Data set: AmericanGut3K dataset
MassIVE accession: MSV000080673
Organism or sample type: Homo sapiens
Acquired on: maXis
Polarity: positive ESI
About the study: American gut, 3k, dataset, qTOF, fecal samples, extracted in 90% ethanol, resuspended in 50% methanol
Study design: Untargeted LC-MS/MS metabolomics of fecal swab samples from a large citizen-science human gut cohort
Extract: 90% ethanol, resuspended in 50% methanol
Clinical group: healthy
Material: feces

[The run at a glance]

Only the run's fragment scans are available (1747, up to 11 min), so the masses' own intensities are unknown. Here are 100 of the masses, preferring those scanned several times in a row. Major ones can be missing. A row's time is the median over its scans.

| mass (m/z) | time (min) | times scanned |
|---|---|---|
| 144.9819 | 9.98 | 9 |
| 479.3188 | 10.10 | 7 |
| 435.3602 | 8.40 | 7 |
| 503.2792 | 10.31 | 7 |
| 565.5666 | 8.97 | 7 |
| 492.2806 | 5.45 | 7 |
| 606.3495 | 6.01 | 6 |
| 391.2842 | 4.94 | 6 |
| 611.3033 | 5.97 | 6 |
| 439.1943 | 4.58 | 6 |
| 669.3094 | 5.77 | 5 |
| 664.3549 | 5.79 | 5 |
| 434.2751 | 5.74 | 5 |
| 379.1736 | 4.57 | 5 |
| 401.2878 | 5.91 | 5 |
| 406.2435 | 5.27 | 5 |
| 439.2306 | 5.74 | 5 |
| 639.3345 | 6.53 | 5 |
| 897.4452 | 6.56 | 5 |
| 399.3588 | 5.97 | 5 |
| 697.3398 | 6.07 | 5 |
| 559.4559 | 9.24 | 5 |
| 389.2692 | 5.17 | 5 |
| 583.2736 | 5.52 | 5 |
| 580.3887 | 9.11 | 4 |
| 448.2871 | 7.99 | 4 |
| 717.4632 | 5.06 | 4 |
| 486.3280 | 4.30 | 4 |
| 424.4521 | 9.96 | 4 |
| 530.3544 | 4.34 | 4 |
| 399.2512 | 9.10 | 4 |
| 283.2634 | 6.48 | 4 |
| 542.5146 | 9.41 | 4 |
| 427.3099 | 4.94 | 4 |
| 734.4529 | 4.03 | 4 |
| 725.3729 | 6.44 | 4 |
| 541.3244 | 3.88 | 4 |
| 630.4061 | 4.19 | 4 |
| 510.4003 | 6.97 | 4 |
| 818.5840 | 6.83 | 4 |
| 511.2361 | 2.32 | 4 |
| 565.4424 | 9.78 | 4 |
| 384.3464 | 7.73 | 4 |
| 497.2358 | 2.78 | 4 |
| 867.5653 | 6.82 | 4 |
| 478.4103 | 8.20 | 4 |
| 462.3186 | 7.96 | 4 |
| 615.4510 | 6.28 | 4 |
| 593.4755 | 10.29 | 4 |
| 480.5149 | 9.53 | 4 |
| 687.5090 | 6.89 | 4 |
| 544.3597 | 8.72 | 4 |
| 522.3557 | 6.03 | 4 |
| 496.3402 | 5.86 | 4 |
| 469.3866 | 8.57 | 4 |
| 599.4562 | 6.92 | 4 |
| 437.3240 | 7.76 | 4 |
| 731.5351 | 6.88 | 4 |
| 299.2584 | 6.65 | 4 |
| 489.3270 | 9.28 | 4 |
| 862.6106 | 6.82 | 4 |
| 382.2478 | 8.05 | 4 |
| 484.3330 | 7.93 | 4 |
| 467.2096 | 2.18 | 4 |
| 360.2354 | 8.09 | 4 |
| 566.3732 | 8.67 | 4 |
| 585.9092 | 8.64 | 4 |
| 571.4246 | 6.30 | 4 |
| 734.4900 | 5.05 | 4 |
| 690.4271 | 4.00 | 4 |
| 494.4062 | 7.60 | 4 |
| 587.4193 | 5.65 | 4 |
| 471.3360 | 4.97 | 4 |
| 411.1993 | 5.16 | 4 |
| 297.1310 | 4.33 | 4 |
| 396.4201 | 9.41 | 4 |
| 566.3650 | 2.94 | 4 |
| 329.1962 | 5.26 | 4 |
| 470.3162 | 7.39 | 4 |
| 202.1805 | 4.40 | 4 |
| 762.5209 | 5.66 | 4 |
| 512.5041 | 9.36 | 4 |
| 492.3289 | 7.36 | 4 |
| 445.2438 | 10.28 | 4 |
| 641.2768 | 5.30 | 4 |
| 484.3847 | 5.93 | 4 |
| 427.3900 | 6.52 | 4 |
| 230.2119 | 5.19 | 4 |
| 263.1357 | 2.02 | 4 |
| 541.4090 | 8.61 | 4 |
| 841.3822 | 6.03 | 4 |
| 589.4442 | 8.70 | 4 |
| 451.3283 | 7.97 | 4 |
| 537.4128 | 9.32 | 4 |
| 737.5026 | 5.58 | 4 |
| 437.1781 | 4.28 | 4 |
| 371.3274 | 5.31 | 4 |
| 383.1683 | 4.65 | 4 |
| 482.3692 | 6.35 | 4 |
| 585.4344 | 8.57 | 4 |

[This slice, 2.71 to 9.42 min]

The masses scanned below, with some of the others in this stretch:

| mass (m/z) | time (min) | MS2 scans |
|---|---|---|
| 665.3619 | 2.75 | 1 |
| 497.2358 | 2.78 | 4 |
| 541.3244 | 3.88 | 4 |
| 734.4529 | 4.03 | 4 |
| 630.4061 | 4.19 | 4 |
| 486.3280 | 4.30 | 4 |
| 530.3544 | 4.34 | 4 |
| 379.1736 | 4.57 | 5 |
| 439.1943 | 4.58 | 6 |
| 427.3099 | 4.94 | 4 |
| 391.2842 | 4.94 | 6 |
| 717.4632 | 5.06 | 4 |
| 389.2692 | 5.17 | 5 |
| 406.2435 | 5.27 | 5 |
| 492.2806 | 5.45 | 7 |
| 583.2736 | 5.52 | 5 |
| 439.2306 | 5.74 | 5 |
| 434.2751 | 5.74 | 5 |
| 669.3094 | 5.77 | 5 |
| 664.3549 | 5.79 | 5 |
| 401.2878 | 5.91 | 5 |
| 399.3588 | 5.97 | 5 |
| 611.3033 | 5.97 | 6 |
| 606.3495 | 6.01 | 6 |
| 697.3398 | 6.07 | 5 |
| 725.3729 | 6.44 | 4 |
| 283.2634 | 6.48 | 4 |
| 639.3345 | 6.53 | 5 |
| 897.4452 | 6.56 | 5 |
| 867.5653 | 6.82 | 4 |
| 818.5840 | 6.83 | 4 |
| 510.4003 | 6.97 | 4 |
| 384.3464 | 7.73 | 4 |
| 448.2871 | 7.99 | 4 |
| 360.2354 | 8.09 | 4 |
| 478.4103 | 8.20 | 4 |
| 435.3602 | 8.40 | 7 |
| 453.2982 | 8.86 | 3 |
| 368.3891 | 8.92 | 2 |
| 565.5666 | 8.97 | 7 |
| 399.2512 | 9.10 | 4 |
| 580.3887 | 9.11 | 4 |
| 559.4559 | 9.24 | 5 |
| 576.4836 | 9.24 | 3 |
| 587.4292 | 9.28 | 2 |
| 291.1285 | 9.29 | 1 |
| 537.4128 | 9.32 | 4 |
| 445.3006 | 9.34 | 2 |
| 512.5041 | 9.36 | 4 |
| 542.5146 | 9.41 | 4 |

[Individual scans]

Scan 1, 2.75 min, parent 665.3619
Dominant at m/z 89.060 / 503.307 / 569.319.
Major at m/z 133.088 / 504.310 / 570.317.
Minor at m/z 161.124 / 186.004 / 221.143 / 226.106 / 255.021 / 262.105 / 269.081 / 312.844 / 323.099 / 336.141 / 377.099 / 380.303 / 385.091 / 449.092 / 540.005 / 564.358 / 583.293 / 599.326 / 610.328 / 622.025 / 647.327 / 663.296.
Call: Precursor loses C6H10O5 to 503.307. Low-mass fragments fit 89.060 C4H9O2+.

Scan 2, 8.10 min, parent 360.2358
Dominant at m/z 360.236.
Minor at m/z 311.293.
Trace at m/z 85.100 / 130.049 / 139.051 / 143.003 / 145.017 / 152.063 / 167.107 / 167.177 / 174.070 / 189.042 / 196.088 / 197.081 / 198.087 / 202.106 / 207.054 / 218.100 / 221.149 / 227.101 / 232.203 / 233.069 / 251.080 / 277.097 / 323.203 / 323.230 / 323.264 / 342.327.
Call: Low-mass fragments fit 85.100 C6H13+.

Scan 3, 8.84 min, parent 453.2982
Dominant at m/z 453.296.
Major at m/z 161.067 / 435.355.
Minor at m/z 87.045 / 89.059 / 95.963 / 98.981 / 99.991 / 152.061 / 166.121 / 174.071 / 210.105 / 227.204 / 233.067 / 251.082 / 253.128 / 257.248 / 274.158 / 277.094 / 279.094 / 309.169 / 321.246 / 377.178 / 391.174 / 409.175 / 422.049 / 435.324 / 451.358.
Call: Low-mass fragments fit 89.059 C4H9O2+, 87.045 C4H7O2+.

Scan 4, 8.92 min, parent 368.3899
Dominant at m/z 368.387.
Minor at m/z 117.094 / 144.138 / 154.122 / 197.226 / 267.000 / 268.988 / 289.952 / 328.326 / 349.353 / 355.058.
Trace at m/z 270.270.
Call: Ion formula probably C24H50NO+. This scan alone may not settle the call.

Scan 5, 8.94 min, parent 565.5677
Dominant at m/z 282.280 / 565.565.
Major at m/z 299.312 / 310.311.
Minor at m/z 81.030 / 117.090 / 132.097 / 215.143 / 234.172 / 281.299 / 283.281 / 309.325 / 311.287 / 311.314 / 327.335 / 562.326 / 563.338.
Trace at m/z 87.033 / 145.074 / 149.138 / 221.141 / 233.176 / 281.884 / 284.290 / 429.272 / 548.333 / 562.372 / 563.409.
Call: Tentatively N-[2-(hexadecanoylamino)ethyl]octadecanamide, CCCCCCCCCCCCCCCCCC(=O)NCCNC(=O)CCCCCCCCCCCCCCC or a related isomer (C36H72N2O2, [M+H]+). This scan alone may not settle the call. (p = 0.69).
Peaks: 117.090 C6H13O2+ | 282.280 C18H36NO+ | 309.325 C20H41N2+ | 310.311 C20H40NO+ | 327.335 C20H43N2O+ | 565.565 C36H73N2O2+ precursor

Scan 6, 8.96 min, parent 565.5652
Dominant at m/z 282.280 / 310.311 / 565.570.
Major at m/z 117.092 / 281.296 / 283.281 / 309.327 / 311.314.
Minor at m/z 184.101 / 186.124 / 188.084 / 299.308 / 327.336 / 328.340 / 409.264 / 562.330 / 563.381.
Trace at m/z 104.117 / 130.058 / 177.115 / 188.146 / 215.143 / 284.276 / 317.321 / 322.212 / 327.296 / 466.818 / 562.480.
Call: Low-mass fragments fit 117.092 C6H13O2+. Formula candidates: C36H73N2O2+, score 0.24.

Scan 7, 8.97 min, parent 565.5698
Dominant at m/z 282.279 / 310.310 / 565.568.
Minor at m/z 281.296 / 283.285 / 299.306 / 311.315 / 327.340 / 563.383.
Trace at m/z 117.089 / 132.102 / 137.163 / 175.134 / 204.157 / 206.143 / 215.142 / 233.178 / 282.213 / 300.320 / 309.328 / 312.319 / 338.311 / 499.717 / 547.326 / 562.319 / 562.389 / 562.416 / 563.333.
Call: Tentatively N-[2-(hexadecanoylamino)ethyl]octadecanamide, CCCCCCCCCCCCCCCCCC(=O)NCCNC(=O)CCCCCCCCCCCCCCC or a related isomer (C36H72N2O2, [M+H]+). This scan alone may not settle the call. (p = 0.69).
Peaks: 132.102 C6H14NO2+ | 281.296 C18H37N2+ | 282.279 C18H36NO+ | 299.306 C18H39N2O+ | 310.310 C20H40NO+ | 565.568 C36H73N2O2+ precursor

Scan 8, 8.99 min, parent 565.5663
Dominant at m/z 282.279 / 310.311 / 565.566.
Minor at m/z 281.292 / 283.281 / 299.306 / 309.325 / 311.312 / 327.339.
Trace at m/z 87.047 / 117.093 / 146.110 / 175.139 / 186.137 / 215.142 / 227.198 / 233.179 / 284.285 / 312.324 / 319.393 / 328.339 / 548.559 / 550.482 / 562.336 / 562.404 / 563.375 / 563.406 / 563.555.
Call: Likely N-[2-(hexadecanoylamino)ethyl]octadecanamide, CCCCCCCCCCCCCCCCCC(=O)NCCNC(=O)CCCCCCCCCCCCCCC or a close isomer (C36H72N2O2, [M+H]+). (p = 0.73). Likely class: Fatty Acyls. This scan alone may not settle the call.
Peaks: 282.279 C18H36NO+ | 299.306 C18H39N2O+ | 309.325 C20H41N2+ | 310.311 C20H40NO+ | 312.324 C20H42NO+ | 565.566 C36H73N2O2+ precursor

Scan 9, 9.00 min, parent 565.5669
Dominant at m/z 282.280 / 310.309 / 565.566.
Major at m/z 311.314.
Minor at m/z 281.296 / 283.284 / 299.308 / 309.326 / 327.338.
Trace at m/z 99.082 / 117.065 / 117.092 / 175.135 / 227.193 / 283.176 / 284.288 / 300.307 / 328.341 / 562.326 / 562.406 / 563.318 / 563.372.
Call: Likely N-[2-(hexadecanoylamino)ethyl]octadecanamide, CCCCCCCCCCCCCCCCCC(=O)NCCNC(=O)CCCCCCCCCCCCCCC or a close isomer (C36H72N2O2, [M+H]+). (p = 0.72).
Peaks: 117.092 C6H13O2+ | 281.296 C18H37N2+ | 282.280 C18H36NO+ | 309.326 C20H41N2+ | 310.309 C20H40NO+ | 327.338 C20H43N2O+ | 565.566 C36H73N2O2+ precursor

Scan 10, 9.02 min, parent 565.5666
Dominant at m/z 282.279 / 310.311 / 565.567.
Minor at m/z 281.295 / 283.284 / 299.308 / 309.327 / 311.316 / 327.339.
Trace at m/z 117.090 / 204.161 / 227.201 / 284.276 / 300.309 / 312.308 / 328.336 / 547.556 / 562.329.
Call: Likely N-[2-(hexadecanoylamino)ethyl]octadecanamide, CCCCCCCCCCCCCCCCCC(=O)NCCNC(=O)CCCCCCCCCCCCCCC or a close isomer (C36H72N2O2, [M+H]+). (p = 0.73). Likely class: Fatty Acyls.
Peaks: 281.295 C18H37N2+ | 282.279 C18H36NO+ | 309.327 C20H41N2+ | 310.311 C20H40NO+ | 565.567 C36H73N2O2+ precursor

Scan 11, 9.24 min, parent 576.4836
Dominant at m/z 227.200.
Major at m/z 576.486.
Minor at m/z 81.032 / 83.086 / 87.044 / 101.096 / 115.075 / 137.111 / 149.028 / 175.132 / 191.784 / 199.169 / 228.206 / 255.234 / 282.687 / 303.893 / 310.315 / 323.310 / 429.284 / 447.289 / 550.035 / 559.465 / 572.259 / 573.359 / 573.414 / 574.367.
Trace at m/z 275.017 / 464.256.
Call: Ion formula probably C32H66NO7+. (p = 0.58).
Peaks: 81.032 C5H5O+ | 87.044 C4H7O2+ | 101.096 C6H13O+ | 115.075 C6H11O2+ | 175.132 C9H19O3+ | 199.169 C12H23O2+ | 227.200 C14H27O2+ | 576.486 C32H66NO7+ precursor

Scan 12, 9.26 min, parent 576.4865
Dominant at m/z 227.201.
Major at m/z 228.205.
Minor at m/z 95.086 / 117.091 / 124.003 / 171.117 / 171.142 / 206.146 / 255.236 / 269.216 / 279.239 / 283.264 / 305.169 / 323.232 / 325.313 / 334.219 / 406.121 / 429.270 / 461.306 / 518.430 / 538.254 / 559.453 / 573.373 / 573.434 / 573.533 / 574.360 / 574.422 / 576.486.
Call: Ion formula probably C32H66NO7+. Another ion of the same compound would help confirm this. (p = 0.57).
Peaks: 95.086 C7H11+ | 117.091 C6H13O2+ | 171.117 C13H15+ | 227.201 C14H27O2+ | 283.264 C18H35O2+ | 559.453 C32H63O7+ (NH3 lost) | 576.486 C32H66NO7+ precursor

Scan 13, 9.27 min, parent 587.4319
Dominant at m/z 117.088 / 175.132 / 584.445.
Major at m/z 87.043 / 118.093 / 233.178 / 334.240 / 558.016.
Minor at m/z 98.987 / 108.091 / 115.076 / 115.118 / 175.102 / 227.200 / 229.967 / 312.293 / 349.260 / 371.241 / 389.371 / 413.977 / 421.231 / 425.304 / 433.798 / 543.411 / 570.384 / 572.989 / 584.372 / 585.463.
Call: Ion formula probably C36H59O6+. This scan alone may not settle the call.

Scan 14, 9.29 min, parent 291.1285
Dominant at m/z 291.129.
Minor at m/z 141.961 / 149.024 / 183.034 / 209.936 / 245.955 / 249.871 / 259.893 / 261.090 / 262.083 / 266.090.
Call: Ion formula probably C20H20P+.

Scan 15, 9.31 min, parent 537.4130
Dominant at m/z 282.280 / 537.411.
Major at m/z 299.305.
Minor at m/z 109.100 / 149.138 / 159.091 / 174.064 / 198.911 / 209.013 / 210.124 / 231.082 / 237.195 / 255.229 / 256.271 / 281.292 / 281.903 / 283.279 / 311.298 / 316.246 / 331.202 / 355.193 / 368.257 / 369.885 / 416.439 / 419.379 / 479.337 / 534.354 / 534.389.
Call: Low-mass fragments fit 159.091 C10H11N2+.

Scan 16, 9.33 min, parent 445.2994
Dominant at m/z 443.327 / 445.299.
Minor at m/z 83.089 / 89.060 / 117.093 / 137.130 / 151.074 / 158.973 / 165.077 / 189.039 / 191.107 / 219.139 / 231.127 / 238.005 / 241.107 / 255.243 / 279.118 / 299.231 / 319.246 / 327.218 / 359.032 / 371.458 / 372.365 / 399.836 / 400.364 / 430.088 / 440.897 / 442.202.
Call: Low-mass fragments fit 89.060 C4H9O2+.

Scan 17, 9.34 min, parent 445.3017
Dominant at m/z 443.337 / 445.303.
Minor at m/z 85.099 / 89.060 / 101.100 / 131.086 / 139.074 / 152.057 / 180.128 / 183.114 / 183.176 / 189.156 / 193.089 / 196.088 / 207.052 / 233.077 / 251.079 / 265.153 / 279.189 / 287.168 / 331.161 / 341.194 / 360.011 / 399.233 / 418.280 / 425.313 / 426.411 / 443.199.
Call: Low-mass fragments fit 131.086 C10H11+, 89.060 C4H9O2+.

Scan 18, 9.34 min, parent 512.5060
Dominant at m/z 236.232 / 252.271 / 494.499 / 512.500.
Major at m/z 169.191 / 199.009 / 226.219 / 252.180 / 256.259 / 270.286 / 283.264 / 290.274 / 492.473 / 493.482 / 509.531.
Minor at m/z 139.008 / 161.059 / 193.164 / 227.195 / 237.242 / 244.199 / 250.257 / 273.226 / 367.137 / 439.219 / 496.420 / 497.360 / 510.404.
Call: Ion formula probably C32H66NO3+. This scan alone may not settle the call. Some main peaks are unassigned, so the spectrum may be mixed.

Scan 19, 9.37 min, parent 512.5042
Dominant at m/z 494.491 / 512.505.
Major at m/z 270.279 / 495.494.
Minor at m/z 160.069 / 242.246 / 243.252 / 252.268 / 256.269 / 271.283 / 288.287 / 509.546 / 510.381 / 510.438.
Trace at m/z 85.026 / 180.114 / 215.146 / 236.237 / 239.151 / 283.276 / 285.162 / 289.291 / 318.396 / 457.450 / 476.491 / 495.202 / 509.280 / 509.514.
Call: Ion C32H66NO3+, likely [M+H]+ of C32H65NO3; structure open. (p = 0.92). Likely class: Sphingolipids.
Peaks: 236.237 C16H30N+ | 242.246 C15H32NO+ | 252.268 C17H34N+ | 270.279 C17H36NO+ | 494.491 C32H64NO2+ (H2O lost) | 512.505 C32H66NO3+ precursor

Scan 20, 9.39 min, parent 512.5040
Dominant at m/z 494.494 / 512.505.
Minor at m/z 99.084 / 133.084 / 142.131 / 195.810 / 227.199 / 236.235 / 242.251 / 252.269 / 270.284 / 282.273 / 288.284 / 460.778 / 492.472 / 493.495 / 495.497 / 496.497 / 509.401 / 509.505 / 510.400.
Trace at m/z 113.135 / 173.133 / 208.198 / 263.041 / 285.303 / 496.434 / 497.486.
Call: Ion C32H66NO3+, likely [M+H]+ of C32H65NO3; structure open.

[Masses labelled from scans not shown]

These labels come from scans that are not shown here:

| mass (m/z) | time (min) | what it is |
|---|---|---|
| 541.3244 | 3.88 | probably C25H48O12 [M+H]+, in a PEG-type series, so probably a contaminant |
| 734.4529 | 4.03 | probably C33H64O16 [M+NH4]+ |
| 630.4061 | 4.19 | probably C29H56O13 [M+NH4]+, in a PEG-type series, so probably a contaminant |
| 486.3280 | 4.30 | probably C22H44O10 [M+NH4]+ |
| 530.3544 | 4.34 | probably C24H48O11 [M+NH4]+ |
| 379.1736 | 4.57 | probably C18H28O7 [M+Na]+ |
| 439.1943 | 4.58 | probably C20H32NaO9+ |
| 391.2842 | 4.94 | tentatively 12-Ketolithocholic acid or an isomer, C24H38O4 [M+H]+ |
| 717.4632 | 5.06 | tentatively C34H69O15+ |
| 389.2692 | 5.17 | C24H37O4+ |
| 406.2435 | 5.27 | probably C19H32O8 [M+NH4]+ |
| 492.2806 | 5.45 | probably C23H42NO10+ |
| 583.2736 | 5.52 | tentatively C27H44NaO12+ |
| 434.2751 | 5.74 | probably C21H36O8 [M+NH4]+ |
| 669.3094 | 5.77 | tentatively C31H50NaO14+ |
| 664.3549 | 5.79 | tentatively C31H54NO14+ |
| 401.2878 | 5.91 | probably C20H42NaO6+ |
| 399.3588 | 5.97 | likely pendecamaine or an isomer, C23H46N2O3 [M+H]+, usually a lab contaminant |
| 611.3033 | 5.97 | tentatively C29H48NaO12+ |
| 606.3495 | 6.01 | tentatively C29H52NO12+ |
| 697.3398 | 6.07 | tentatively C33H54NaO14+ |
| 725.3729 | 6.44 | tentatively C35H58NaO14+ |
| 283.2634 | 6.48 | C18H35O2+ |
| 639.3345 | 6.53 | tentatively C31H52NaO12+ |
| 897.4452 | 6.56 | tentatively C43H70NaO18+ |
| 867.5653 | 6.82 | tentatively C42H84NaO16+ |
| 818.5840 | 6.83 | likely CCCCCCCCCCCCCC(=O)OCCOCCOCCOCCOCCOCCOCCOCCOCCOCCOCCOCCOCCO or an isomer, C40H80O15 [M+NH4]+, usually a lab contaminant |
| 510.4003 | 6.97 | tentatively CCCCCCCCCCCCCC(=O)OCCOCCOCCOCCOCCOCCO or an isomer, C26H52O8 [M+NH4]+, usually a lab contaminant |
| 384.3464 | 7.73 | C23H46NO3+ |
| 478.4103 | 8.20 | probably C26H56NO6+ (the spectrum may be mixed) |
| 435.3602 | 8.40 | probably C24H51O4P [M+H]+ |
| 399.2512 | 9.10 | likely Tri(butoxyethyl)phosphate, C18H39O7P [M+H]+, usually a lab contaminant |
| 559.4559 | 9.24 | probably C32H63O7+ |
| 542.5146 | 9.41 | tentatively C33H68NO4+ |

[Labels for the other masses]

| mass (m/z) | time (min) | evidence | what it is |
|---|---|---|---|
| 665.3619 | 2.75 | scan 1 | unknown |
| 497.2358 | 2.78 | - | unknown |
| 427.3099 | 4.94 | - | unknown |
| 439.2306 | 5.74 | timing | probably [M+Na]+ of the molecule that gives 434.2751 (C21H36O8) |
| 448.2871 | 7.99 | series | probably a PEG-type polymer or detergent, in a series with steps of C2H4O |
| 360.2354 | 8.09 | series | probably a PEG-type polymer or detergent, in a series with steps of C2H4O |
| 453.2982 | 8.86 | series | probably a PEG-type polymer or detergent, in a series with steps of C2H4O |
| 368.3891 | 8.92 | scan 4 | tentatively C24H50NO+ |
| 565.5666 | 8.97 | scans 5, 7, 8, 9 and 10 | likely N-[2-(hexadecanoylamino)ethyl]octadecanamide or an isomer, C36H72N2O2 [M+H]+, usually a lab contaminant |
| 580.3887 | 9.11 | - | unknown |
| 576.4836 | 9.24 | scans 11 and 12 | tentatively C32H66NO7+ |
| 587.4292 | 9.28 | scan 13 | tentatively C36H59O6+ |
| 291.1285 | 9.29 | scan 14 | tentatively C20H20P+ |
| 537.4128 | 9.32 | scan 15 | unknown |
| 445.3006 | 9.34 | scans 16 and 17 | unknown |
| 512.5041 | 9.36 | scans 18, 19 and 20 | probably C32H65NO3 [M+H]+ |

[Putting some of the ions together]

- At 5.74 min, 2 masses probably come from one molecule, C21H36O8: 434.2751 [M+NH4]+ and 439.2306 [M+Na]+.